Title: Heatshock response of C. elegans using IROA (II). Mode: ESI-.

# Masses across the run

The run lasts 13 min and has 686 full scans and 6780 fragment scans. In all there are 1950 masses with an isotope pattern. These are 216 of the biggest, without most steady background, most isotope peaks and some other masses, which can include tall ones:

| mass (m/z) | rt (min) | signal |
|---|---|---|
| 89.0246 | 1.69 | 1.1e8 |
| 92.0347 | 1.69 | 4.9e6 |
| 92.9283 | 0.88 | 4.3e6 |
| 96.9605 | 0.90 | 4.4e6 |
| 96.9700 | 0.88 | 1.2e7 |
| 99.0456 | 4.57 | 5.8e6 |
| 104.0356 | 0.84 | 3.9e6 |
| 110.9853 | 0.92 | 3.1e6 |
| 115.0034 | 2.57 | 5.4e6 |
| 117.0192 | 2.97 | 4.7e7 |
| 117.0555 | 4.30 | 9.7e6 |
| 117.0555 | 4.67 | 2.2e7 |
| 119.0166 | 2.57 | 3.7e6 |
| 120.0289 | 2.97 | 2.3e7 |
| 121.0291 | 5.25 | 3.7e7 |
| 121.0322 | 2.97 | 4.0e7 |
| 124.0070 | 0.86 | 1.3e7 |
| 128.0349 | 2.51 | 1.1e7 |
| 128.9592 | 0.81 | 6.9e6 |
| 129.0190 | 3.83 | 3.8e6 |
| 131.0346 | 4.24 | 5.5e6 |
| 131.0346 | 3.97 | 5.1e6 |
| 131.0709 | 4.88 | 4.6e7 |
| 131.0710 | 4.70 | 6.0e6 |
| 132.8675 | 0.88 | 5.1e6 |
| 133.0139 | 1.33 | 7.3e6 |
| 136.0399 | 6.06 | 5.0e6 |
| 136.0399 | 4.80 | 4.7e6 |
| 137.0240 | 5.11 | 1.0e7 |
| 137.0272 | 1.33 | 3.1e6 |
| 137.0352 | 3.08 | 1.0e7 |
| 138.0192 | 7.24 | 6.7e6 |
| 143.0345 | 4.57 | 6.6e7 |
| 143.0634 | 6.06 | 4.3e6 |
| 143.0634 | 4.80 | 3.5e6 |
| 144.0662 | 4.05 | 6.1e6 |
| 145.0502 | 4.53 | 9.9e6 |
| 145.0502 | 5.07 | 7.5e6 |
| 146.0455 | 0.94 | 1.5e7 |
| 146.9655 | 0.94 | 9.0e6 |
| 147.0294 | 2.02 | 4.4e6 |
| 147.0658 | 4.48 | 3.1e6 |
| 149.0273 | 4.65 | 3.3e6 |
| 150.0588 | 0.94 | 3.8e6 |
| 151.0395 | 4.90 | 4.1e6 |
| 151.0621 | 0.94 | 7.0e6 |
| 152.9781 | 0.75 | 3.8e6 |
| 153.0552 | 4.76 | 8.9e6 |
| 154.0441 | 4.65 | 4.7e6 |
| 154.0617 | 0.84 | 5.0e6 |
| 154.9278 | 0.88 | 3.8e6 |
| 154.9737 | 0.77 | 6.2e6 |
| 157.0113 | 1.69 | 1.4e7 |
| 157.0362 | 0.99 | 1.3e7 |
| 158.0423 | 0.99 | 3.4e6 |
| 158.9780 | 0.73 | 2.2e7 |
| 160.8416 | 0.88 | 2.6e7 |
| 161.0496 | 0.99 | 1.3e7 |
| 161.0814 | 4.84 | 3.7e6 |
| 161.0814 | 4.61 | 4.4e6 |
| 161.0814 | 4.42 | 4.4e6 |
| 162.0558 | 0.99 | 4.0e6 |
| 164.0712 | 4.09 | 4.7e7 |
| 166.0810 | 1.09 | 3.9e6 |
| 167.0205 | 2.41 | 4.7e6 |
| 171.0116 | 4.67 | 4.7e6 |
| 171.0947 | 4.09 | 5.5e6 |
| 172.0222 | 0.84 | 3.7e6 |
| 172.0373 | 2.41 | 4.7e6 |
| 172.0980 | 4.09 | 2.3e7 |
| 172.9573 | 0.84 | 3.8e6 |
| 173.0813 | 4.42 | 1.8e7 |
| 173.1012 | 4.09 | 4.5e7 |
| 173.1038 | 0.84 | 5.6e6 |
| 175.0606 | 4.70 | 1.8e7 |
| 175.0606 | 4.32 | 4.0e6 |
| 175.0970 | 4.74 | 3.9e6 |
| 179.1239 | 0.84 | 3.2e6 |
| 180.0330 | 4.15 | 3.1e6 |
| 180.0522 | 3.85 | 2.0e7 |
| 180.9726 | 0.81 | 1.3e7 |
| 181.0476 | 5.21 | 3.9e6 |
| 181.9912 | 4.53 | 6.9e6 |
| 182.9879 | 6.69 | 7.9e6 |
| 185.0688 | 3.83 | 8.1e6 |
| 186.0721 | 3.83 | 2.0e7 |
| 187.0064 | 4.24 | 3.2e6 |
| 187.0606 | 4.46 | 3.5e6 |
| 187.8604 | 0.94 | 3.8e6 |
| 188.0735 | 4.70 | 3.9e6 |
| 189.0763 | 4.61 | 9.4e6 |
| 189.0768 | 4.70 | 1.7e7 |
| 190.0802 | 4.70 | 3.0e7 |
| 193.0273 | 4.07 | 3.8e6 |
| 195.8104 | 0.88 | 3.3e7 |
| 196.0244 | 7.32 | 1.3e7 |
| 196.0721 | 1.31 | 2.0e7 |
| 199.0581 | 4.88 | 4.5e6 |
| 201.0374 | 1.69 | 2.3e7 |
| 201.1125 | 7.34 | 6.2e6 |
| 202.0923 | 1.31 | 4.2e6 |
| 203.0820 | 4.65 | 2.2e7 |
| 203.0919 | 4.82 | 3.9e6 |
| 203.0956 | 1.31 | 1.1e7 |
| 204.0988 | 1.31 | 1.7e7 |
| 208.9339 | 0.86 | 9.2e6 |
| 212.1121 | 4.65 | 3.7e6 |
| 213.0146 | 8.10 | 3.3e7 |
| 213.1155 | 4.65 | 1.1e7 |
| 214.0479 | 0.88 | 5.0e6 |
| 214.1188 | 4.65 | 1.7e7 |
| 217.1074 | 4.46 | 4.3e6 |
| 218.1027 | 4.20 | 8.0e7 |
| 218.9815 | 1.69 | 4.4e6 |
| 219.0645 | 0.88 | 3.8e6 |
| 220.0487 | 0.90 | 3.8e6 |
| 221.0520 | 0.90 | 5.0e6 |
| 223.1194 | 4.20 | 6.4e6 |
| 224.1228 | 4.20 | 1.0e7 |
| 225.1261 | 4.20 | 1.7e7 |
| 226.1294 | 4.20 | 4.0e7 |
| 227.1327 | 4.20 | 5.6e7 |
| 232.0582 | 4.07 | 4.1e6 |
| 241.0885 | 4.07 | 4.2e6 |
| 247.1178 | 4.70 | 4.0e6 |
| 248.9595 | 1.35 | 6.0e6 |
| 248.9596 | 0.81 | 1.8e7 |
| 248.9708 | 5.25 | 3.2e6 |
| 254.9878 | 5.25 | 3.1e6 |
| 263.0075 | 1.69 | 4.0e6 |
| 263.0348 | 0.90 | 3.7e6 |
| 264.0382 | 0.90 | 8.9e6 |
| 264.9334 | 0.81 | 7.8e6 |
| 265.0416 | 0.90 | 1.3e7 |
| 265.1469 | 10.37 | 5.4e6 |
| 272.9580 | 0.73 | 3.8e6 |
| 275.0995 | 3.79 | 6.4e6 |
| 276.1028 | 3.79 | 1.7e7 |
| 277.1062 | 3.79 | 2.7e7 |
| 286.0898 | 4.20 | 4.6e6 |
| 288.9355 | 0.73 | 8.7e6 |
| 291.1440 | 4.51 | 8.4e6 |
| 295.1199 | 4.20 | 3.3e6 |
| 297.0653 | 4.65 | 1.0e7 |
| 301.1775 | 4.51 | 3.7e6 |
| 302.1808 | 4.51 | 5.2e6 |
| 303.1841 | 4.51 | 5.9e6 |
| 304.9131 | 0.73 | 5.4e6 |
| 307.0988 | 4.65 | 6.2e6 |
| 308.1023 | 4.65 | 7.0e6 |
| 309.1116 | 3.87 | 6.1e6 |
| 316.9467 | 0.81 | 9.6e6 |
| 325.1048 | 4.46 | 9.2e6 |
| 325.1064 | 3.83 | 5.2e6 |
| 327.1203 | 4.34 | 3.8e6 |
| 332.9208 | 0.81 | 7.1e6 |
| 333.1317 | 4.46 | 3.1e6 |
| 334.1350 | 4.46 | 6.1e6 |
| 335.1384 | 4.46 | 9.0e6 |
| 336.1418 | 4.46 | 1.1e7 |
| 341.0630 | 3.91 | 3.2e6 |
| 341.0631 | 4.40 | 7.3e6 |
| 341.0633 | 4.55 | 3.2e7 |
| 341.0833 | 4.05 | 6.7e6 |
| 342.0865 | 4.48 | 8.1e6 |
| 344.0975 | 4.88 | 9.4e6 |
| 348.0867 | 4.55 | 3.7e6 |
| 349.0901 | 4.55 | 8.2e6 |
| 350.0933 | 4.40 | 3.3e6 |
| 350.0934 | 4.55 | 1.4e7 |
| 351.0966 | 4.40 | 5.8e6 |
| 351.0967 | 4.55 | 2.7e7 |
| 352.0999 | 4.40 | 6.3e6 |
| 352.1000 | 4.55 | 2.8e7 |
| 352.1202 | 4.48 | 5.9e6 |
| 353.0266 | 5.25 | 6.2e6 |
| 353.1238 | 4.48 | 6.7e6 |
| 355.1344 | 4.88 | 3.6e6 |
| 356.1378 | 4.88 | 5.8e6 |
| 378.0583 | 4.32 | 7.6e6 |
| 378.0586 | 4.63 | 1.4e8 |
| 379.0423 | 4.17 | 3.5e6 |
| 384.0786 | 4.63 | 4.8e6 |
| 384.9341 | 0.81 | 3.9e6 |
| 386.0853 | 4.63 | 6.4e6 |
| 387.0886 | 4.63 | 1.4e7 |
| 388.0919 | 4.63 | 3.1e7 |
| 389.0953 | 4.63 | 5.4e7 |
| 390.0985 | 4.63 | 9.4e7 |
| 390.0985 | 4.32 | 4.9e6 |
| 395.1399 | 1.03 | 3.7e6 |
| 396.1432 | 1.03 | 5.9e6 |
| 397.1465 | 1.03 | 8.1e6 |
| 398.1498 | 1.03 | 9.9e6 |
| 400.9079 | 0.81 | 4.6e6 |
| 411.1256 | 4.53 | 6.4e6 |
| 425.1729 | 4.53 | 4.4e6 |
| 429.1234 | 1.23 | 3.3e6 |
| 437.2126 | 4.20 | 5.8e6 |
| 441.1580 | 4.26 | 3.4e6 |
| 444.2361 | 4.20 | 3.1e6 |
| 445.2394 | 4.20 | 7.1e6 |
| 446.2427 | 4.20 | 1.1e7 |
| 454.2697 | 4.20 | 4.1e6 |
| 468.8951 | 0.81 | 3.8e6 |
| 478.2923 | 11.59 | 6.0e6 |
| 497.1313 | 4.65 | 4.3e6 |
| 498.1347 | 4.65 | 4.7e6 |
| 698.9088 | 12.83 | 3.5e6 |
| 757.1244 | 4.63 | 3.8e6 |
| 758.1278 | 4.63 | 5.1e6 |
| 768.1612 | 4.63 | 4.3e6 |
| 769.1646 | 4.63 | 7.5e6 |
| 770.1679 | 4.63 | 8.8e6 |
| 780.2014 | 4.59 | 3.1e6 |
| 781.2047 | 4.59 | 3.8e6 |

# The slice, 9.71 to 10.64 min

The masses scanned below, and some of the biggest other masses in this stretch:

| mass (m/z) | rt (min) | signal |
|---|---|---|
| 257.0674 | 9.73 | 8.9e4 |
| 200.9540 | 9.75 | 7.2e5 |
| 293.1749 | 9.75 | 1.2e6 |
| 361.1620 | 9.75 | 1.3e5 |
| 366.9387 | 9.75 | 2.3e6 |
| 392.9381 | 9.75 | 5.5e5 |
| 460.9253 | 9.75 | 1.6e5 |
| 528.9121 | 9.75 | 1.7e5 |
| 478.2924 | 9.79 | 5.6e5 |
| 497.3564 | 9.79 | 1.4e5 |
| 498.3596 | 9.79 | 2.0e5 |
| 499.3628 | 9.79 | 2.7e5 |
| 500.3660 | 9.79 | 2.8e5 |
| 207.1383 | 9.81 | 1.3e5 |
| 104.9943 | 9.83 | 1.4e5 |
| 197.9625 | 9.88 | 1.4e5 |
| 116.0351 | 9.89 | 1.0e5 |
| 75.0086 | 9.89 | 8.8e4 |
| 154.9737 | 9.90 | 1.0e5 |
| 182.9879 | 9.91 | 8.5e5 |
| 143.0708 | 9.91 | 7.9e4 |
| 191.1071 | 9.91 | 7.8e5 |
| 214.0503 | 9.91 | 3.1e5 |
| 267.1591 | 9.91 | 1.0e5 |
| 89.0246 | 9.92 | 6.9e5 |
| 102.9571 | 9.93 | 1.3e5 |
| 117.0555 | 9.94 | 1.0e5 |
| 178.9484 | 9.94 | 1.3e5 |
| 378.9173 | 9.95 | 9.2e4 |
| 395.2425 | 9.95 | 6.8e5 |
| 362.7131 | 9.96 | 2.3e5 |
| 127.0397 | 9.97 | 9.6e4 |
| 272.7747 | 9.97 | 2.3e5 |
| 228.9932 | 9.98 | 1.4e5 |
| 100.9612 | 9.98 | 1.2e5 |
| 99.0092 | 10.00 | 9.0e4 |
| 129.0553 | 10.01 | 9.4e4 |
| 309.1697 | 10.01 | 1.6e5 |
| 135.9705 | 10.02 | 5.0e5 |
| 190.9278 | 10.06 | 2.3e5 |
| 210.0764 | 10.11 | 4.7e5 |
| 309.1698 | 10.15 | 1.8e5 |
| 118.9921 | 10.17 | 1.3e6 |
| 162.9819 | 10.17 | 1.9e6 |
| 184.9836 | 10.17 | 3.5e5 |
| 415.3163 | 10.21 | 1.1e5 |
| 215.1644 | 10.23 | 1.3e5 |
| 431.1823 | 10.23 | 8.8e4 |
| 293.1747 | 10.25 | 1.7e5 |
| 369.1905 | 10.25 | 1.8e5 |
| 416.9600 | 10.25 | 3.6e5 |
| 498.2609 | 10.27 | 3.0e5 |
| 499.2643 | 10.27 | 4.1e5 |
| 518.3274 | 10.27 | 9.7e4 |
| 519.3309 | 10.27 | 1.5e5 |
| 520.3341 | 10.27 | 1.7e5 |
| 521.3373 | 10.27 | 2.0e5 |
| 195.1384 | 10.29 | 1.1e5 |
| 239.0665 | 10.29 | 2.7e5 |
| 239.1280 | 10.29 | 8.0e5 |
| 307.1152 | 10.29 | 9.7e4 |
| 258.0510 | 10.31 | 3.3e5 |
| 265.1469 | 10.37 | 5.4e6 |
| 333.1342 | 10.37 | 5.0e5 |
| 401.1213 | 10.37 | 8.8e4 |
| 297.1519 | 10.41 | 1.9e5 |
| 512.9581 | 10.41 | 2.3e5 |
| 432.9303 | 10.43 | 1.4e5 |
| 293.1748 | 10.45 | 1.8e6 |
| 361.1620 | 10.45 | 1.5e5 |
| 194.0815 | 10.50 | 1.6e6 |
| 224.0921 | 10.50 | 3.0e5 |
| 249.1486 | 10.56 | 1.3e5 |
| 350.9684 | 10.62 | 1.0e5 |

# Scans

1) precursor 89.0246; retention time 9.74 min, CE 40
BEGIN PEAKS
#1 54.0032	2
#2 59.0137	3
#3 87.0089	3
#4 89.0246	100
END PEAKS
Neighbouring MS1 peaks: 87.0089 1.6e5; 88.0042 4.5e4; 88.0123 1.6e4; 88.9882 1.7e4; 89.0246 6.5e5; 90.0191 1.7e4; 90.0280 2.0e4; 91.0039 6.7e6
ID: Tentative composition C3H5O3-.

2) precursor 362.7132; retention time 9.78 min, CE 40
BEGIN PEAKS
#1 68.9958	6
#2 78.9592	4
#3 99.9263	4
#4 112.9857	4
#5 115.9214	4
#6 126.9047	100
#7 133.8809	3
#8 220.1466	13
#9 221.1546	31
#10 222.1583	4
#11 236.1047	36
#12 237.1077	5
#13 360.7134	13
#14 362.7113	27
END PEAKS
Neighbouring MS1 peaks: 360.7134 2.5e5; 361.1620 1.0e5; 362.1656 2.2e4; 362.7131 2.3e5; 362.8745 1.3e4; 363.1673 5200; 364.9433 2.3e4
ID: Likely inorganic or metal-containing ion. This scan alone may not settle the call.

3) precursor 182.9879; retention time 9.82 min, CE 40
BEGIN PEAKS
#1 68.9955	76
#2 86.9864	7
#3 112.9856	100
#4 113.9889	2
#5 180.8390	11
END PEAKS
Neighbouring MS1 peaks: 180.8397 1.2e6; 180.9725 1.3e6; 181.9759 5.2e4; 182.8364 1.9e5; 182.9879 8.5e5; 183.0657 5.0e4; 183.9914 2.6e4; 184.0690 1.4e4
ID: Composition C3HF6O2-; not identified further.
Peak assignments:
  68.9955: CF3-
  112.9856: C2F3O2- loss of CHF3

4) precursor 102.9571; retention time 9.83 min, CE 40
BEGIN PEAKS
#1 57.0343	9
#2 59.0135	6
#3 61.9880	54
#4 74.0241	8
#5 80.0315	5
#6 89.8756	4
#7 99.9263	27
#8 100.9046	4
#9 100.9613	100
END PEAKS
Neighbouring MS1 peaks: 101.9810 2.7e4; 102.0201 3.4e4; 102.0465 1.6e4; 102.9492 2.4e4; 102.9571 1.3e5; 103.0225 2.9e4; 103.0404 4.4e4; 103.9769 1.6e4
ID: No confident match or formula.

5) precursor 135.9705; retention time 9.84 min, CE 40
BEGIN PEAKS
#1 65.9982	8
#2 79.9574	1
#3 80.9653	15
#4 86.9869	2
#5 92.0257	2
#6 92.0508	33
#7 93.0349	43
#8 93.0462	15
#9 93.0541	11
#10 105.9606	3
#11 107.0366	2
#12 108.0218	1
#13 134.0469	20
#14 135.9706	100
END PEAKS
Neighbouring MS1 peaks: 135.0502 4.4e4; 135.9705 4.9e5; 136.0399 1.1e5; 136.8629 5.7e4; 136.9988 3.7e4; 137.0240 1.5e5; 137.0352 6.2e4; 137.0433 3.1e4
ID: Ion C2H2NO4S-, likely [M-H]- of C2H3NO4S; structure open.

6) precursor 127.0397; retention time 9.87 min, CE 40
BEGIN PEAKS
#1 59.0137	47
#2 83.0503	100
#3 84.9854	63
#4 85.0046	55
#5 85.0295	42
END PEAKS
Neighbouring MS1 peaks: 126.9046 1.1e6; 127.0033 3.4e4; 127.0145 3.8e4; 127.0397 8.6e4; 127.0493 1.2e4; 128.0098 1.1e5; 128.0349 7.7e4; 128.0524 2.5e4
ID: Composition C6H7O3-; not identified further.
Peak assignments:
  59.0137: C2H3O2- loss of C4H4O
  83.0503: C5H7O- loss of CO2
  85.0295: C4H5O2- loss of C2H2O

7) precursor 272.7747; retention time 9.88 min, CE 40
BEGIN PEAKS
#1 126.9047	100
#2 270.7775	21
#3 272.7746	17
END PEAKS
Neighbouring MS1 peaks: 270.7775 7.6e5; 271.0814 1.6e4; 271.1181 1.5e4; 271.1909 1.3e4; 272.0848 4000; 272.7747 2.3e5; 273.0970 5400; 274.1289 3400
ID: Likely inorganic or metal-containing ion.

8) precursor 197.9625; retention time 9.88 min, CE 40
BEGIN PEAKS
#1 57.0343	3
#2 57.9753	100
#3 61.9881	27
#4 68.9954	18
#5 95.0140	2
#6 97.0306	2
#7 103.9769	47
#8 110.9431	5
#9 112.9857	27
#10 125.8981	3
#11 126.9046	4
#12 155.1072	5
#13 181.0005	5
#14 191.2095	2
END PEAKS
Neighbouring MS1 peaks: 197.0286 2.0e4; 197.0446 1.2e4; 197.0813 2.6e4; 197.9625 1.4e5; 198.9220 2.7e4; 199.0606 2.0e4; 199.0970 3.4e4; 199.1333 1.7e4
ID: Likely inorganic or metal-containing ion.

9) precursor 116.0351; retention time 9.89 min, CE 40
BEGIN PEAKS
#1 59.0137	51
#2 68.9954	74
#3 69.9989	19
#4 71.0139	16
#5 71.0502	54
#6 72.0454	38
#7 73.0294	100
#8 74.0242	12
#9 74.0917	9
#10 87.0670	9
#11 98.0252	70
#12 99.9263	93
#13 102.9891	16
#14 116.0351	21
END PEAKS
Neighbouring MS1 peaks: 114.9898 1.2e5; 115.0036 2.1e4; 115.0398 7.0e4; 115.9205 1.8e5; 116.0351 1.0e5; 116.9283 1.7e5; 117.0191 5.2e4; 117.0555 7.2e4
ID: Composition C4H6NO3-; not identified further.
Peak assignments:
  59.0137: C2H3O2- loss of C2H3NO
  71.0139: C3H3O2- loss of CH3NO
  72.0454: C3H6NO- loss of CO2
  73.0294: C3H5O2- loss of HNCO
  74.0242: C2H4NO2- loss of C2H2O
  98.0252: C4H4NO2- loss of H2O
  116.0351: C4H6NO3- (precursor)

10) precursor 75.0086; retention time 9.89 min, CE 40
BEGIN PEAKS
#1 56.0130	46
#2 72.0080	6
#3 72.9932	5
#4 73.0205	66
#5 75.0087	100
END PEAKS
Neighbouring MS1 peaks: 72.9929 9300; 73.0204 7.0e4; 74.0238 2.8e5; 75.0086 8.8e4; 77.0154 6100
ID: Tentative composition C2H3O3-.

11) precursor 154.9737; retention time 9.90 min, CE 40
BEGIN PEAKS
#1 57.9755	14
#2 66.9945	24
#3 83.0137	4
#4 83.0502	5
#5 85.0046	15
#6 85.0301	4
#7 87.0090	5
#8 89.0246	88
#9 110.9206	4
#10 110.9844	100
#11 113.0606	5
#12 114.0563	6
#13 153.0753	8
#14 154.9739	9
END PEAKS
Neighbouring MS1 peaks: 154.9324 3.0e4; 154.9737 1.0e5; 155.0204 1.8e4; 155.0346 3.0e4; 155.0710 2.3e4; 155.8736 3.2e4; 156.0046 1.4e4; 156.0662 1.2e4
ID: Mass differences fit CO2 to 110.9844. The spectrum may be mixed.

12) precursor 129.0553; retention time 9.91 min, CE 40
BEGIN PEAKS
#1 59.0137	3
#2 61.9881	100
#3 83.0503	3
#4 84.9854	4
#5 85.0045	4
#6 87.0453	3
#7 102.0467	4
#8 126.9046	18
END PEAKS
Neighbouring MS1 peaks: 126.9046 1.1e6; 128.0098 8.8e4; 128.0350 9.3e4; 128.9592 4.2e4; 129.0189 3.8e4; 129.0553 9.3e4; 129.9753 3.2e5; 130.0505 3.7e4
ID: Composition C6H9O3-; not identified further. Some main peaks are unassigned, so the spectrum may be mixed. The spectrum may be mixed.

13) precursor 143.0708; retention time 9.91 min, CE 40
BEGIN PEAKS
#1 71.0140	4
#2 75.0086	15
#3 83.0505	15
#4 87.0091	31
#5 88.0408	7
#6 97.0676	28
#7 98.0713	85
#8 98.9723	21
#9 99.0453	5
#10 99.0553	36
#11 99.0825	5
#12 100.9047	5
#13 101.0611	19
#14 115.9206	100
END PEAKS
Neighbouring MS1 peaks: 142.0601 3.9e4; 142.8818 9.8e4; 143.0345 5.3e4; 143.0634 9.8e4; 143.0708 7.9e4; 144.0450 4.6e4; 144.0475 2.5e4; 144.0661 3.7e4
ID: Composition C7H11O3-; not identified further. Some main peaks are unassigned, so the spectrum may be mixed. The spectrum may be mixed.

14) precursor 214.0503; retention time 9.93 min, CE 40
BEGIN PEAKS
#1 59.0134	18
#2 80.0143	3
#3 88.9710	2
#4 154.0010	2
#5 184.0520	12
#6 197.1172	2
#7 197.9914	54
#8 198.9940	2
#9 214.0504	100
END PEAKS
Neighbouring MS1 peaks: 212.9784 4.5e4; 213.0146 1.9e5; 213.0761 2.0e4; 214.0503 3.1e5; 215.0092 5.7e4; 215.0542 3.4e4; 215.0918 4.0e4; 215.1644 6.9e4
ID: Ion C12H8NO3-, likely [M-H]- of C12H9NO3; structure open.

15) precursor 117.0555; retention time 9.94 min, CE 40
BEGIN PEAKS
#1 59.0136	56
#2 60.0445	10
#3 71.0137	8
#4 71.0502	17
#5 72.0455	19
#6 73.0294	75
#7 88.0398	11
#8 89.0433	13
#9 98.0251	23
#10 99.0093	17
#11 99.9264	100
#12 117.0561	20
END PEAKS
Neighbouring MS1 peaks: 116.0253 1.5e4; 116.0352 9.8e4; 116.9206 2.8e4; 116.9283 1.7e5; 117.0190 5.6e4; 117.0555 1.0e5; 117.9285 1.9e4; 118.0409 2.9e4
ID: Composition C5H9O3-; not identified further. The spectrum may be mixed.

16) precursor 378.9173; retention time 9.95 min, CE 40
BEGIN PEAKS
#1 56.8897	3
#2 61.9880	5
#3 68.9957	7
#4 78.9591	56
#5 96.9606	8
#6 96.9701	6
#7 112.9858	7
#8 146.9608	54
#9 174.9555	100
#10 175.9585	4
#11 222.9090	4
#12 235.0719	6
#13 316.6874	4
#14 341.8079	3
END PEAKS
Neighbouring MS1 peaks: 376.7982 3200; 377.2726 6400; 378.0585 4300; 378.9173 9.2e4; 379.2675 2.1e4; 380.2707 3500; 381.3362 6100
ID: Likely inorganic or metal-containing ion. This scan alone may not settle the call.

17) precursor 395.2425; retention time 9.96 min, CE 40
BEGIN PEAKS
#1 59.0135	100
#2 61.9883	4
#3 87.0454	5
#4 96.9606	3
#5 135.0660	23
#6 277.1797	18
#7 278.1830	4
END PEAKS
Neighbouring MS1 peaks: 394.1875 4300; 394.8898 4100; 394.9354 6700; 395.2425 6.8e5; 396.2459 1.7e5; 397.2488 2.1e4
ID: Likely CC(C)(C)c1cc(CCC(=O)OCC(CO)(CO)CO)cc(C(C)(C)C)c1O (C22H36O6, [M-H]-).
Peak assignments:
  59.0135: C2H3O2- acetate or sugar cross-ring ion
  87.0454: C4H7O2-
  135.0660: C5H11O4-
  277.1797: C17H25O3-
Possible structures for C22H36O6 [M-H]- (probability):
  CC(C)(C)c1cc(CCC(=O)OCC(CO)(CO)CO)cc(C(C)(C)C)c1O, p=0.72
  CCCCc1cc(CCC(=O)OCC(CO)(CO)CO)cc(CCCC)c1O, p=0.03
  other, p=0.25

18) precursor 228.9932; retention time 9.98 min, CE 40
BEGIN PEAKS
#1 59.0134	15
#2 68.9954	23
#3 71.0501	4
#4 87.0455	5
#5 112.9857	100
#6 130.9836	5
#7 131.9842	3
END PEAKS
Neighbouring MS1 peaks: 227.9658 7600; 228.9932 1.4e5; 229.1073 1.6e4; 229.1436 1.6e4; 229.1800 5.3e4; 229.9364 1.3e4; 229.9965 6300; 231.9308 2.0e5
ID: Composition C4H3F6O4-; not identified further. Class: Organooxygen compounds.
Peak assignments:
  59.0134: C2H3O2-
  68.9954: CF3-
  112.9857: C2F3O2-

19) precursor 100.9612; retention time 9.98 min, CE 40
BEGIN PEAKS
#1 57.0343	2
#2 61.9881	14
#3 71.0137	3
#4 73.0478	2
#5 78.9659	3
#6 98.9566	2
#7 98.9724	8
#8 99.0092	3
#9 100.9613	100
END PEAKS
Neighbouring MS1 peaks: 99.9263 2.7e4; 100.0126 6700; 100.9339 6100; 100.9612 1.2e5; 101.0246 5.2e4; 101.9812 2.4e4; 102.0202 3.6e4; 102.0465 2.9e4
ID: Not annotated.

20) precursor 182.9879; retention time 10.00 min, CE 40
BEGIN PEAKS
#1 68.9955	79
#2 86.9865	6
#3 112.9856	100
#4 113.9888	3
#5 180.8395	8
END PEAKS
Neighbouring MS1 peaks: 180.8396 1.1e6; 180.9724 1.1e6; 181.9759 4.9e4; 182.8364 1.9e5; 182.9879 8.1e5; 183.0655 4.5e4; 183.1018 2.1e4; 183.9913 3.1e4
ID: Composition C3HF6O2-; not identified further.
Peak assignments:
  68.9955: CF3-
  112.9856: C2F3O2- loss of CHF3

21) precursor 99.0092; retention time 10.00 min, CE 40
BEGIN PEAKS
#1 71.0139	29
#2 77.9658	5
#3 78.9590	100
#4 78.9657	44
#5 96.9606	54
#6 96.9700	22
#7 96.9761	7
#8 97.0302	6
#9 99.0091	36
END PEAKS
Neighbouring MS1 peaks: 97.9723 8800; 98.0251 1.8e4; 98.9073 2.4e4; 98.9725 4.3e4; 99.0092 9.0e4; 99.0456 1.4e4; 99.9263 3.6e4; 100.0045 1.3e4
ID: Likely inorganic or metal-containing ion. The spectrum may be mixed.

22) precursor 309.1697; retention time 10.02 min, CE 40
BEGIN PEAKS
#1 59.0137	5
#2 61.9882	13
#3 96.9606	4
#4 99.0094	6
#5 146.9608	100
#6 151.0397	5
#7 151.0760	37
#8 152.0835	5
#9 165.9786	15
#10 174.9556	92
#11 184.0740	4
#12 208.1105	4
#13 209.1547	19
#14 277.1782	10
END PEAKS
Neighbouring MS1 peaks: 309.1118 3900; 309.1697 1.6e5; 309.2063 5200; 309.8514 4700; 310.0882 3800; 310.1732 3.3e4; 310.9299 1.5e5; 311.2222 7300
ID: Tentative composition C17H25O5-. Some main peaks are unassigned, so the spectrum may be mixed.

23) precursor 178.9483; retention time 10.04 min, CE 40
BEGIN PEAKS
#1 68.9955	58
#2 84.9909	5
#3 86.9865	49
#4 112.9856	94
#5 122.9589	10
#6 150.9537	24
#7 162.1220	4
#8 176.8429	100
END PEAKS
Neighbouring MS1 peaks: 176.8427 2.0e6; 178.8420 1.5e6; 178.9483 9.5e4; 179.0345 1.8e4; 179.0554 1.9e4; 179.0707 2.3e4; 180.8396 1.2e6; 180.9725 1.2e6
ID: Likely inorganic or metal-containing ion. The spectrum may be mixed.

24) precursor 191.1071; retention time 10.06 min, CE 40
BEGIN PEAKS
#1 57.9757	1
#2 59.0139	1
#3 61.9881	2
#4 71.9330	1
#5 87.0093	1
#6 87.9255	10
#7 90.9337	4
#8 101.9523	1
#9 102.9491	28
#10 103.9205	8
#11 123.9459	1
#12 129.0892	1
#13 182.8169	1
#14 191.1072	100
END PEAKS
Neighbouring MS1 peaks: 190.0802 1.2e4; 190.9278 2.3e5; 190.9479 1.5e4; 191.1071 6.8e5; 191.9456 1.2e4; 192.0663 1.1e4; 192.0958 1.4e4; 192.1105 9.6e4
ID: Tentative composition C12H15O2-.

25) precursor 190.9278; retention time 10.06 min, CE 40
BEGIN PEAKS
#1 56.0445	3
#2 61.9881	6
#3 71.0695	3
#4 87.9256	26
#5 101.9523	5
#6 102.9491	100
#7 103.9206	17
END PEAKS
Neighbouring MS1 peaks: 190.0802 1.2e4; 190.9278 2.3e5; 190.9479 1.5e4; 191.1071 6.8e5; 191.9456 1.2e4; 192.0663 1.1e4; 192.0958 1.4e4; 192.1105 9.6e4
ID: Likely inorganic or metal-containing ion. The spectrum may be mixed.

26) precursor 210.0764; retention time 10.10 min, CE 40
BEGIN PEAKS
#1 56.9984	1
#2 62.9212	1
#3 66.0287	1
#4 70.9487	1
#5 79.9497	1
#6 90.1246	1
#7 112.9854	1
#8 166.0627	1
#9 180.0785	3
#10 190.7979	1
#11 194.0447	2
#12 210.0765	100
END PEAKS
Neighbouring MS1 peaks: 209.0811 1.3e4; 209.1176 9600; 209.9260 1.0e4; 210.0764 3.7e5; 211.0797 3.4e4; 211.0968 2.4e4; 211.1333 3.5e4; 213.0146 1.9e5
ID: Tentative composition C10H12NO4-.

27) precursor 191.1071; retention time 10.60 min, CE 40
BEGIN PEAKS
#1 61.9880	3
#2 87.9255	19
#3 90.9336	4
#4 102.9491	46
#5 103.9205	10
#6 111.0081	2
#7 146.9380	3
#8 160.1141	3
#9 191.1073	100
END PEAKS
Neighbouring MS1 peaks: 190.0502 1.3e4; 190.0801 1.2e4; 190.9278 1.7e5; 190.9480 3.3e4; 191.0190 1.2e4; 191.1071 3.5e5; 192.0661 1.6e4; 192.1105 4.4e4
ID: Tentative composition C12H15O2-.

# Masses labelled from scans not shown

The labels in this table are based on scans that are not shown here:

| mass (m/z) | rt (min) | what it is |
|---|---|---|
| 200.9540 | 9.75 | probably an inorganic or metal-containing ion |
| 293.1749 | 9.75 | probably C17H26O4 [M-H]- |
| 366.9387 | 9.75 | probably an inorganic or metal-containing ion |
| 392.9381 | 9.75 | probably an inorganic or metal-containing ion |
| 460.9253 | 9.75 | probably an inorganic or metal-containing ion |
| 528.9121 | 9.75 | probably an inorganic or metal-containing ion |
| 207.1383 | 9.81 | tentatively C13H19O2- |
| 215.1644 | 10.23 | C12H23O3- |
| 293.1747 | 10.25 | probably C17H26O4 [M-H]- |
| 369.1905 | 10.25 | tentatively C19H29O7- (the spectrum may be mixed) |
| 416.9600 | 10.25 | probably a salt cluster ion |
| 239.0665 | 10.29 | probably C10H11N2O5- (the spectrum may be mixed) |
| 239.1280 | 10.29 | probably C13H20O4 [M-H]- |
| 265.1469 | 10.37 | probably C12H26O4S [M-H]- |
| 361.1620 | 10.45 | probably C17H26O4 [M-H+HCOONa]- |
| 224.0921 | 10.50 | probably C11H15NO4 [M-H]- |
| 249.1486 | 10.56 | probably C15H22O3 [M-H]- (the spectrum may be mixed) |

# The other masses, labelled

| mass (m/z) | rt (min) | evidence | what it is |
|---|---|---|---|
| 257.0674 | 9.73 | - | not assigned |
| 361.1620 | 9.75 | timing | probably [M-H+HCOONa]- of the molecule that gives 293.1749 (C17H26O4) |
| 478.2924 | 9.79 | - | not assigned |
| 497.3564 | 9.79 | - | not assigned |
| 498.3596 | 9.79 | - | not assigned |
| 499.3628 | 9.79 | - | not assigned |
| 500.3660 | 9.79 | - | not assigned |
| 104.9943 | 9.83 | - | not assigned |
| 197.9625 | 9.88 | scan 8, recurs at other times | probably an inorganic or metal-containing ion (perhaps background, or a peak's tail) |
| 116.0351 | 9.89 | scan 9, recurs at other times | C4H6NO3- (perhaps background, or a peak's tail) |
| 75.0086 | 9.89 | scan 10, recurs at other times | tentatively C2H3O3- (perhaps background, or a peak's tail) |
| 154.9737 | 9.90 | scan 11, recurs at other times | not assigned (perhaps background, or a peak's tail) |
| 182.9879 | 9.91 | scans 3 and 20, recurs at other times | C3HF6O2- (perhaps background, or a peak's tail) |
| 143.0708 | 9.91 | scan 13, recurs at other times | probably C7H11O3- (the spectrum may be mixed) (perhaps background, or a peak's tail) |
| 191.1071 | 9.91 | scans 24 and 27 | tentatively C12H15O2- |
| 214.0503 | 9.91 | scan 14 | probably C12H9NO3 [M-H]- |
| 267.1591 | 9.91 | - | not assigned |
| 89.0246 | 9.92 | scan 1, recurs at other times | tentatively C3H5O3- (perhaps background, or a peak's tail) |
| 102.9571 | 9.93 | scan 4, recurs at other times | not assigned (perhaps background, or a peak's tail) |
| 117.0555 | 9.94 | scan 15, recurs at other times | probably C5H9O3- (the spectrum may be mixed) (perhaps background, or a peak's tail) |
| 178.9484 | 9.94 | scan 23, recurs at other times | probably an inorganic or metal-containing ion (perhaps background, or a peak's tail) |
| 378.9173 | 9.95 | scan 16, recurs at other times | probably an inorganic or metal-containing ion (perhaps background, or a peak's tail) |
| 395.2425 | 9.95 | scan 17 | likely CC(C)(C)c1cc(CCC(=O)OCC(CO)(CO)CO)cc(C(C)(C)C)c1O, C22H36O6 [M-H]-, usually a lab contaminant |
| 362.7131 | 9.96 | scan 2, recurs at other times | probably an inorganic or metal-containing ion (perhaps background, or a peak's tail) |
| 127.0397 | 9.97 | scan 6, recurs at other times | C6H7O3- (perhaps background, or a peak's tail) |
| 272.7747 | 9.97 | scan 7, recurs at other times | probably an inorganic or metal-containing ion (perhaps background, or a peak's tail) |
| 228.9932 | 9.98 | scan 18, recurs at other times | C4H3F6O4- (perhaps background, or a peak's tail) |
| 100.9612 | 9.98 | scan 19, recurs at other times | not assigned (perhaps background, or a peak's tail) |
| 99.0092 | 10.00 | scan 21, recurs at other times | probably an inorganic or metal-containing ion (perhaps background, or a peak's tail) |
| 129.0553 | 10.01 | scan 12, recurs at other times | probably C6H9O3- (the spectrum may be mixed) (perhaps background, or a peak's tail) |
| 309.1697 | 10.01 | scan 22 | tentatively C17H25O5- (the spectrum may be mixed) |
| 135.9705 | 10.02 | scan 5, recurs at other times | probably C2H3NO4S [M-H]- (perhaps background, or a peak's tail) |
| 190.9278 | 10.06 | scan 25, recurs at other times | probably an inorganic or metal-containing ion (perhaps background, or a peak's tail) |
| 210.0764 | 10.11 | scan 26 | tentatively C10H12NO4- |
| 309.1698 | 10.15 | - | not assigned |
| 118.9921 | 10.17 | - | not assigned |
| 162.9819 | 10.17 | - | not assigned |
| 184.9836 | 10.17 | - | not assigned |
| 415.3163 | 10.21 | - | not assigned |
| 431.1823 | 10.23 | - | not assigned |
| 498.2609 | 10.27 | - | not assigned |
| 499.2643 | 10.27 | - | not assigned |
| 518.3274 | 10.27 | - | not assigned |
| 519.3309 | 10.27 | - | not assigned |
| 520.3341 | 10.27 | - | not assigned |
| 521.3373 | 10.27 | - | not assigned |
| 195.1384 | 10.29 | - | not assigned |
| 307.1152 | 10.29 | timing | probably [M-H+HCOONa]- of the molecule that gives 239.1280 (C13H20O4) |
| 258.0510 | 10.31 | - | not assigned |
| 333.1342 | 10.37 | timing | probably [M-H+HCOONa]- of the molecule that gives 265.1469 (C12H26O4S) |
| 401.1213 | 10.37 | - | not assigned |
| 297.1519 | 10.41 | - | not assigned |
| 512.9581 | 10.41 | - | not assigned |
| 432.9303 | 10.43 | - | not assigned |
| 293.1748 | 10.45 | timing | probably [M-H]- of the molecule that gives 361.1620 (C17H26O4) |
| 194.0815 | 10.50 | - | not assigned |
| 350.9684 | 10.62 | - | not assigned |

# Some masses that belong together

- At 9.75 min, 2 masses probably come from one molecule, C17H26O4: 293.1749 [M-H]- and 361.1620 [M-H+HCOONa]-.
- At 10.29 min, 2 masses probably come from one molecule, C13H20O4: 239.1280 [M-H]- and 307.1152 [M-H+HCOONa]-.
- At 10.37 min, 2 masses probably come from one molecule, C12H26O4S: 265.1469 [M-H]- and 333.1342 [M-H+HCOONa]-.
- At 10.45 min, 2 masses probably come from one molecule, C17H26O4: 361.1620 [M-H+HCOONa]- and 293.1748 [M-H]-.